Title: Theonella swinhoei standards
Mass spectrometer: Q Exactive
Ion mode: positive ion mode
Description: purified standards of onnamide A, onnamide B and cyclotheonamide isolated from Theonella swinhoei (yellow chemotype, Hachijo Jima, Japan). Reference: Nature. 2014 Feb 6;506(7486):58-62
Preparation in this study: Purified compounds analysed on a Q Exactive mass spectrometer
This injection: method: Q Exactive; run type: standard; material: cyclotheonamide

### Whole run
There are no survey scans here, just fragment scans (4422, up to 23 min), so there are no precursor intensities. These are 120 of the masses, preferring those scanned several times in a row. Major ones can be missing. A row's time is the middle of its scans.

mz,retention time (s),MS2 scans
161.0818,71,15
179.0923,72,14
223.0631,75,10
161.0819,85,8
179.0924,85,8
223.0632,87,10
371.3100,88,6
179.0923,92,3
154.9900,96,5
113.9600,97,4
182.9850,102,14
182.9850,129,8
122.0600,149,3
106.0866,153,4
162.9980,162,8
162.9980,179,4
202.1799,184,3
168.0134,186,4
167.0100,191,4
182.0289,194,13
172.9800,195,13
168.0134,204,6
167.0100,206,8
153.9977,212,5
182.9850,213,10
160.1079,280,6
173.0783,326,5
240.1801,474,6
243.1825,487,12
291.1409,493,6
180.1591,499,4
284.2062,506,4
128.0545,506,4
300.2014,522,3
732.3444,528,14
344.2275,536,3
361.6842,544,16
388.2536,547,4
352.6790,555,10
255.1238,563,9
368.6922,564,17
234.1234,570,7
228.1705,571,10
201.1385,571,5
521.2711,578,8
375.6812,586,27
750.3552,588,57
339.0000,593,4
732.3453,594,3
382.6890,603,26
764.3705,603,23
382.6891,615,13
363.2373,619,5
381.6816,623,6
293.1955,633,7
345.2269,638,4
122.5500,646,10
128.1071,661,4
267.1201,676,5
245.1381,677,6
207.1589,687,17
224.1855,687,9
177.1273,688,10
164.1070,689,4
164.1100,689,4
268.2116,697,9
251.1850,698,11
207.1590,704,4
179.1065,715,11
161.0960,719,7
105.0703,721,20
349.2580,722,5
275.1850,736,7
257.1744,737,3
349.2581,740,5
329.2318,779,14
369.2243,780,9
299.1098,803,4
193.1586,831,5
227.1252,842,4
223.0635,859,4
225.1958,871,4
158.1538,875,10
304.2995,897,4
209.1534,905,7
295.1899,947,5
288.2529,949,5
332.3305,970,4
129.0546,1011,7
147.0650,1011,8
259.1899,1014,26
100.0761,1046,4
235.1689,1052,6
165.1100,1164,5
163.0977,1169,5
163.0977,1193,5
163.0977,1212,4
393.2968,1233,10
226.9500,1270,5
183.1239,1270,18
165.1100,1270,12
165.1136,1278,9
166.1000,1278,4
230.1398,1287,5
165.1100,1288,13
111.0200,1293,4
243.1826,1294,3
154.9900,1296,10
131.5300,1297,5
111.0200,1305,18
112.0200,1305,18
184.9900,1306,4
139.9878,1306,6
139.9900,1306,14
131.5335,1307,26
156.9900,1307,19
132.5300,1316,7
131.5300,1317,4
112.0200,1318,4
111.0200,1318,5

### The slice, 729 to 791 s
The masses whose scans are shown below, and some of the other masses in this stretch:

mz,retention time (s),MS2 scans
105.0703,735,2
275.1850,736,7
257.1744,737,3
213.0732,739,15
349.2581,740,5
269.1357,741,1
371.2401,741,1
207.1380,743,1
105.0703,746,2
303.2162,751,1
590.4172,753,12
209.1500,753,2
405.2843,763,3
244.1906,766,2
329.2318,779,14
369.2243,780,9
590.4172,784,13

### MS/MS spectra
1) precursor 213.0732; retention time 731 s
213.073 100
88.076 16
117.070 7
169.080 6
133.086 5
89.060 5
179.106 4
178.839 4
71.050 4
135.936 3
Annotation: Small ions: 89.060 C4H9O2+, 71.050 C4H7O+. Often a marker: 89.060 (polyethylene glycol unit); isomers are possible.

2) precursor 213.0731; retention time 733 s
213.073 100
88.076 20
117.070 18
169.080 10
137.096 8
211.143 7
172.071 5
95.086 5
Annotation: Small ions: 172.071 C6H10N3O3+.

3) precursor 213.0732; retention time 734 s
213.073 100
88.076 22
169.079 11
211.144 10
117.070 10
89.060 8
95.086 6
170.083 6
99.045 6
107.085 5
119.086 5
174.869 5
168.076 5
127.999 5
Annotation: Small ions: 99.045 C5H7O2+, 89.060 C4H9O2+. Often a marker: 89.060 (polyethylene glycol unit); isomers are possible.

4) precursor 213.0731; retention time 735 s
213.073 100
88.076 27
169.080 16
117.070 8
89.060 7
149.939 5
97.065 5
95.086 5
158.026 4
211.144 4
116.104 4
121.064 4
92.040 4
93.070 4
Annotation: Small ions: 89.060 C4H9O2+. Often a marker: 89.060 (polyethylene glycol unit); isomers are possible.

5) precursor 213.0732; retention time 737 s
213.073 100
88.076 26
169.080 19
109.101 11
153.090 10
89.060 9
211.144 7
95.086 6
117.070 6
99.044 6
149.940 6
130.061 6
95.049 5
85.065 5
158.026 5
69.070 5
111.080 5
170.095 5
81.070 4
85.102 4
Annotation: Small ions: 99.044 C5H7O2+, 89.060 C4H9O2+, 85.102 C6H13+, 81.070 C6H9+, 69.070 C5H9+. Often a marker: 89.060 (polyethylene glycol unit); isomers are possible.

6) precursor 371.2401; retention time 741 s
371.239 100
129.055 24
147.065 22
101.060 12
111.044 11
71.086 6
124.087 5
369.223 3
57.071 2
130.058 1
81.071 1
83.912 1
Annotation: Likely formula C18H36O6 ([M+Na]+, ion C18H36NaO6+). This ion alone may not settle the call. (p = 0.91).
Assigned peaks: 57.071 = C4H9+; 71.086 = C5H11+; 81.071 = C6H9+; 101.060 = C5H9O2+; 111.044 = C6H7O2+; 129.055 = C6H9O3+; 147.065 = C6H11O4+; 371.239 = C18H36NaO6+ precursor

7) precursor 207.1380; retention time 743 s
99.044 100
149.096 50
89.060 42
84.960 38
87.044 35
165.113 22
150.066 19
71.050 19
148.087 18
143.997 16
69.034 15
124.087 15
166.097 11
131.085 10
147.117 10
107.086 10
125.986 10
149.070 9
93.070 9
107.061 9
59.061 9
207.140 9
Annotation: Likely formula C13H18O2 ([M+H]+, ion C13H19O2+). (p = 0.89).
Assigned peaks: 69.034 = C4H5O+ loss of C9H14O; 71.050 = C4H7O+ loss of C9H12O; 87.044 = C4H7O2+ loss of C9H12; 93.070 = C7H9+ loss of C6H10O2; 99.044 = C5H7O2+ loss of C8H12; 107.086 = C8H11+ loss of C5H8O2; 131.085 = C10H11+ loss of C3H8O2; 147.117 = C11H15+ loss of C2H4O2; 149.096 = C10H13O+ loss of C3H6O; 207.140 = C13H19O2+ precursor

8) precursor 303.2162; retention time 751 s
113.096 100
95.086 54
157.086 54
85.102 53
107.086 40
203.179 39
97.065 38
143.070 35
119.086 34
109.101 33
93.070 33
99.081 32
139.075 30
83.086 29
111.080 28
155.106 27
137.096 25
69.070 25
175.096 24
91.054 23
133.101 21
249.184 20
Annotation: Likely formula C16H30O5 ([M+H]+, ion C16H31O5+). (p = 0.93).
Assigned peaks: 69.070 = C5H9+; 83.086 = C6H11+; 85.102 = C6H13+; 91.054 = C7H7+; 93.070 = C7H9+; 95.086 = C7H11+; 97.065 = C6H9O+; 99.081 = C6H11O+; 107.086 = C8H11+; 109.101 = C8H13+ loss of C8H18O5; 111.080 = C7H11O+ loss of C9H20O4; 113.096 = C7H13O+ loss of C9H18O4; 119.086 = C9H11+; 133.101 = C10H13+; 137.096 = C9H13O+; 139.075 = C8H11O2+; 143.070 = C7H11O3+ loss of C9H20O2; 155.106 = C9H15O2+ loss of C7H16O3; 157.086 = C8H13O3+ loss of C8H18O2; 175.096 = C8H15O4+ loss of C8H16O; 203.179 = C15H23+

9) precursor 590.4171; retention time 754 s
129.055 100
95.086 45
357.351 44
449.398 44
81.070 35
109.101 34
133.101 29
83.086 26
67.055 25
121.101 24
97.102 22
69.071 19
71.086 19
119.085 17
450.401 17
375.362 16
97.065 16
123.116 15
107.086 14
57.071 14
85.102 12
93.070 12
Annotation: Tentative composition C31H61NO7P+. (p = 0.90). Likely class: Glycerophospholipids.
Assigned peaks: 57.071 = C4H9+; 67.055 = C5H7+; 69.071 = C5H9+; 71.086 = C5H11+; 81.070 = C6H9+; 83.086 = C6H11+; 85.102 = C6H13+; 93.070 = C7H9+; 95.086 = C7H11+; 97.065 = C6H9O+; 97.102 = C7H13+; 107.086 = C8H11+; 109.101 = C8H13+; 119.085 = C9H11+; 121.101 = C9H13+; 123.116 = C9H15+; 129.055 = C6H9O3+; 133.101 = C10H13+; 357.351 = C26H45+; 375.362 = C26H47O+

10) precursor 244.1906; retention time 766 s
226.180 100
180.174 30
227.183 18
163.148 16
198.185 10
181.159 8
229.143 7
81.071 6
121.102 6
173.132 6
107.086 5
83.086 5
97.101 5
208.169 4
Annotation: Likely formula C13H25NO3 ([M+H]+, ion C13H26NO3+). (p = 0.96).
Assigned peaks: 81.071 = C6H9+ loss of C7H17NO3; 83.086 = C6H11+ loss of C7H15NO3; 97.101 = C7H13+ loss of C6H13NO3; 107.086 = C8H11+; 121.102 = C9H13+; 163.148 = C12H19+; 173.132 = C13H17+; 180.174 = C12H22N+ loss of CH2O2 + H2O; 181.159 = C12H21O+ loss of CH5NO2; 198.185 = C12H24NO+ loss of CH2O2; 208.169 = C13H22NO+ loss of 2 H2O; 226.180 = C13H24NO2+ loss of H2O
Chance of each structure for C13H25NO3 [M+H]+: 0.21 13-amino-13-oxotridecanoic acid, NC(=O)CCCCCCCCCCCC(=O)O (in silico); 0.79 not listed

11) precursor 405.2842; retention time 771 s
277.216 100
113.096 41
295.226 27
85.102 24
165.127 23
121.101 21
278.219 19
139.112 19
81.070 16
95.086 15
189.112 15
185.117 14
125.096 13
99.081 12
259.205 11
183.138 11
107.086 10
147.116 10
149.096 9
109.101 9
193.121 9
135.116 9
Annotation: A weak lead: MG 18:1;O3, C21H40O7, [M+H]+. (p = 0.51).
Assigned peaks: 81.070 = C6H9+; 85.102 = C6H13+; 95.086 = C7H11+; 99.081 = C6H11O+; 107.086 = C8H11+; 109.101 = C8H13+; 113.096 = C7H13O+; 121.101 = C9H13+; 125.096 = C8H13O+; 135.116 = C10H15+; 139.112 = C9H15O+; 147.116 = C11H15+; 149.096 = C10H13O+; 165.127 = C11H17O+; 183.138 = C11H19O2+; 185.117 = C10H17O3+; 277.216 = C18H29O2+

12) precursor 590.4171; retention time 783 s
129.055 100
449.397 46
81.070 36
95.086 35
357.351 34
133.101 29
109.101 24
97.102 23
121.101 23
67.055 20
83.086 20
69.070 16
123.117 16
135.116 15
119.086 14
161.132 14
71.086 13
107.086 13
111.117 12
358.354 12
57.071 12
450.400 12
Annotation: Tentative composition C31H61NO7P+. (p = 0.90).
Assigned peaks: 57.071 = C4H9+; 67.055 = C5H7+; 69.070 = C5H9+; 71.086 = C5H11+; 81.070 = C6H9+; 83.086 = C6H11+; 95.086 = C7H11+; 97.102 = C7H13+; 107.086 = C8H11+; 109.101 = C8H13+; 111.117 = C8H15+; 119.086 = C9H11+; 121.101 = C9H13+; 123.117 = C9H15+; 129.055 = C6H9O3+; 133.101 = C10H13+; 135.116 = C10H15+; 357.351 = C26H45+

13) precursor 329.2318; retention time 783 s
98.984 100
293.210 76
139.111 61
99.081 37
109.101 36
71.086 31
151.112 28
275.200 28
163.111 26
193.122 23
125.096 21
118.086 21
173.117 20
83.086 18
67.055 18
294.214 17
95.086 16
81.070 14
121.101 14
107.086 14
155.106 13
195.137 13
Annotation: Ion formula C18H33O5+; adduct and structure open. (p = 0.99).
Assigned peaks: 67.055 = C5H7+; 71.086 = C5H11+; 81.070 = C6H9+; 83.086 = C6H11+; 95.086 = C7H11+; 99.081 = C6H11O+; 107.086 = C8H11+; 109.101 = C8H13+; 121.101 = C9H13+; 125.096 = C8H13O+; 139.111 = C9H15O+ loss of C9H18O4; 151.112 = C10H15O+ loss of C8H18O4; 155.106 = C9H15O2+ loss of C9H18O3; 173.117 = C9H17O3+ loss of C9H16O2; 195.137 = C12H19O2+ loss of C6H14O3; 275.200 = C18H27O2+ loss of 3 H2O

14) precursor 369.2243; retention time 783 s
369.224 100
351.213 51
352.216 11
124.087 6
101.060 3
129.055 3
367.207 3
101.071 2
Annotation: Small ions: 124.087 C6H10N3+, 101.060 C5H9O2+.

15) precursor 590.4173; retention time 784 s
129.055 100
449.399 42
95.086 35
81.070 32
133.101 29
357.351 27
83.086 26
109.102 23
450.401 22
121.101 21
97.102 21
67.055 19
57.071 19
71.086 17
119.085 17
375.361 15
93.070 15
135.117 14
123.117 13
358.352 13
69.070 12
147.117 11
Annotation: Tentative composition C31H61NO7P+. (p = 0.90).
Assigned peaks: 57.071 = C4H9+; 67.055 = C5H7+; 69.070 = C5H9+; 71.086 = C5H11+; 81.070 = C6H9+; 83.086 = C6H11+; 93.070 = C7H9+; 95.086 = C7H11+; 97.102 = C7H13+; 109.102 = C8H13+; 119.085 = C9H11+; 121.101 = C9H13+; 123.117 = C9H15+; 129.055 = C6H9O3+; 133.101 = C10H13+; 135.117 = C10H15+; 147.117 = C11H15+; 449.399 = C29H53O3+ loss of C2H8NO4P

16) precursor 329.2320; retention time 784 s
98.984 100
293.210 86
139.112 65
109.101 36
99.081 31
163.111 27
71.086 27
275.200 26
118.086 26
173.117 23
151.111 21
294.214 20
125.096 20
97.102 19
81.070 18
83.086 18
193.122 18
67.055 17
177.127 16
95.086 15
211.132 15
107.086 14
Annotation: Ion formula C18H33O5+; adduct and structure open. (p = 0.99).
Assigned peaks: 67.055 = C5H7+; 71.086 = C5H11+; 81.070 = C6H9+; 83.086 = C6H11+; 95.086 = C7H11+; 97.102 = C7H13+; 99.081 = C6H11O+; 107.086 = C8H11+; 109.101 = C8H13+; 125.096 = C8H13O+; 139.112 = C9H15O+ loss of C9H18O4; 151.111 = C10H15O+ loss of C8H18O4; 173.117 = C9H17O3+ loss of C9H16O2; 177.127 = C12H17O+

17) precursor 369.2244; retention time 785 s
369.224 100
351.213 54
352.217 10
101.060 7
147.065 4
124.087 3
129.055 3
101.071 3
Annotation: Small ions: 101.060 C5H9O2+.

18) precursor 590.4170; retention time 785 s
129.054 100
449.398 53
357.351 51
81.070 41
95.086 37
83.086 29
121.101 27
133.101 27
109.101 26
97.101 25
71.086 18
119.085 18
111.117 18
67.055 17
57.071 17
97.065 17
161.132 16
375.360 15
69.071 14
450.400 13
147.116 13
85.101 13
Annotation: Likely formula C31H60NO7P ([M+H]+, ion C31H61NO7P+). (p = 0.90). Likely class: Glycerophospholipids.
Assigned peaks: 57.071 = C4H9+; 67.055 = C5H7+; 69.071 = C5H9+; 71.086 = C5H11+; 81.070 = C6H9+; 83.086 = C6H11+; 85.101 = C6H13+; 95.086 = C7H11+; 97.065 = C6H9O+; 97.101 = C7H13+; 109.101 = C8H13+; 111.117 = C8H15+; 119.085 = C9H11+; 121.101 = C9H13+; 129.054 = C6H9O3+; 133.101 = C10H13+; 147.116 = C11H15+; 161.132 = C12H17+; 357.351 = C26H45+; 449.398 = C29H53O3+ loss of C2H8NO4P

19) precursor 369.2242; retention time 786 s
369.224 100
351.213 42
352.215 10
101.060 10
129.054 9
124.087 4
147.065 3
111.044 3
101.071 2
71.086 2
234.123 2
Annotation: Likely formula C18H34O6 ([M+Na]+, ion C18H34NaO6+).

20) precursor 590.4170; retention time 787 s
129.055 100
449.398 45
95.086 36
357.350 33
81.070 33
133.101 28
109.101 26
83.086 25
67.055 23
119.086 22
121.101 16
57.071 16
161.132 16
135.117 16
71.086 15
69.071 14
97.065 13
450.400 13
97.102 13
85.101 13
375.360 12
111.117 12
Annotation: Tentative composition C31H61NO7P+. (p = 0.90).
Assigned peaks: 57.071 = C4H9+; 67.055 = C5H7+; 69.071 = C5H9+; 71.086 = C5H11+; 81.070 = C6H9+; 83.086 = C6H11+; 85.101 = C6H13+; 95.086 = C7H11+; 97.065 = C6H9O+; 97.102 = C7H13+; 109.101 = C8H13+; 111.117 = C8H15+; 119.086 = C9H11+; 121.101 = C9H13+; 129.055 = C6H9O3+; 133.101 = C10H13+; 135.117 = C10H15+; 161.132 = C12H17+; 449.398 = C29H53O3+ loss of C2H8NO4P

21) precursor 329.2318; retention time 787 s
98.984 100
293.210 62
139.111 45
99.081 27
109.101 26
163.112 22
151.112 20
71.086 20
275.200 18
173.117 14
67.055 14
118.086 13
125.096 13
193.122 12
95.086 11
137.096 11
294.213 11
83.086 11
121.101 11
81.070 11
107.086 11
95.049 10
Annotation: Ion formula C18H33O5+; adduct and structure open. (p = 0.99).
Assigned peaks: 67.055 = C5H7+; 71.086 = C5H11+; 81.070 = C6H9+; 83.086 = C6H11+; 95.049 = C6H7O+; 95.086 = C7H11+; 99.081 = C6H11O+; 107.086 = C8H11+; 109.101 = C8H13+; 121.101 = C9H13+; 125.096 = C8H13O+; 137.096 = C9H13O+ loss of C9H20O4; 139.111 = C9H15O+ loss of C9H18O4; 151.112 = C10H15O+ loss of C8H18O4; 163.112 = C11H15O+; 173.117 = C9H17O3+ loss of C9H16O2; 293.210 = C18H29O3+ loss of 2 H2O

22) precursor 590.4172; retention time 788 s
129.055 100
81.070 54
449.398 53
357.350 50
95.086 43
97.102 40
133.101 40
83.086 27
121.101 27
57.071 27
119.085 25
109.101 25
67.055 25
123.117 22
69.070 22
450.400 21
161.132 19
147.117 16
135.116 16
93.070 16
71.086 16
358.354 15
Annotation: Tentative composition C31H61NO7P+. (p = 0.90). Likely class: Glycerophospholipids.
Assigned peaks: 57.071 = C4H9+; 67.055 = C5H7+; 69.070 = C5H9+; 71.086 = C5H11+; 81.070 = C6H9+; 83.086 = C6H11+; 93.070 = C7H9+; 95.086 = C7H11+; 97.102 = C7H13+; 109.101 = C8H13+; 119.085 = C9H11+; 121.101 = C9H13+; 123.117 = C9H15+; 129.055 = C6H9O3+; 133.101 = C10H13+; 135.116 = C10H15+; 147.117 = C11H15+; 449.398 = C29H53O3+ loss of C2H8NO4P

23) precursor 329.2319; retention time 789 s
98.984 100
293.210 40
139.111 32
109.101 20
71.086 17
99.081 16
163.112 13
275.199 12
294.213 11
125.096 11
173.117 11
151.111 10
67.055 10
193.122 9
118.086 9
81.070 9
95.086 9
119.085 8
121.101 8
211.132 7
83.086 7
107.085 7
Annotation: Ion formula C18H33O5+; adduct and structure open.

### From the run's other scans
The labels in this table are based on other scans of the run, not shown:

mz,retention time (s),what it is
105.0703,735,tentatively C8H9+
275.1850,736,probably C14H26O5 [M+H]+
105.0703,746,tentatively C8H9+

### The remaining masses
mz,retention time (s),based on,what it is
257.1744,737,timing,probably [M+H-H2O]+ of the molecule that gives 275.1850 (C14H26O5)
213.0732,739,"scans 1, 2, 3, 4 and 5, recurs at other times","unknown (perhaps background, or a peak's tail)"
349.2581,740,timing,probably [M+H]+ of the molecule that gives 371.2401 (C18H36O6)
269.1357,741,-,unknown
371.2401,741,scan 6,probably C18H36O6 [M+Na]+
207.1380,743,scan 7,probably C13H18O2 [M+H]+
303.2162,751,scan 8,probably C16H30O5 [M+H]+
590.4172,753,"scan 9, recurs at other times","tentatively C31H61NO7P+ (perhaps background, or a peak's tail)"
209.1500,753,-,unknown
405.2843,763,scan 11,"tentatively MG 18:1;O3, C21H40O7 [M+H]+"
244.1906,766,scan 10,probably C13H25NO3 [M+H]+
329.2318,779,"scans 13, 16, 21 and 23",C18H33O5+
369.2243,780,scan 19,probably C18H34O6 [M+Na]+
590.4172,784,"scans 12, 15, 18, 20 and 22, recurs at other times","probably C31H60NO7P [M+H]+ (perhaps background, or a peak's tail)"

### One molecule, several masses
- At 736 s, 2 masses probably come from one molecule, C14H26O5: 275.1850 [M+H]+ and 257.1744 [M+H-H2O]+.
- At 741 s, 2 masses probably come from one molecule, C18H36O6: 371.2401 [M+Na]+ and 349.2581 [M+H]+.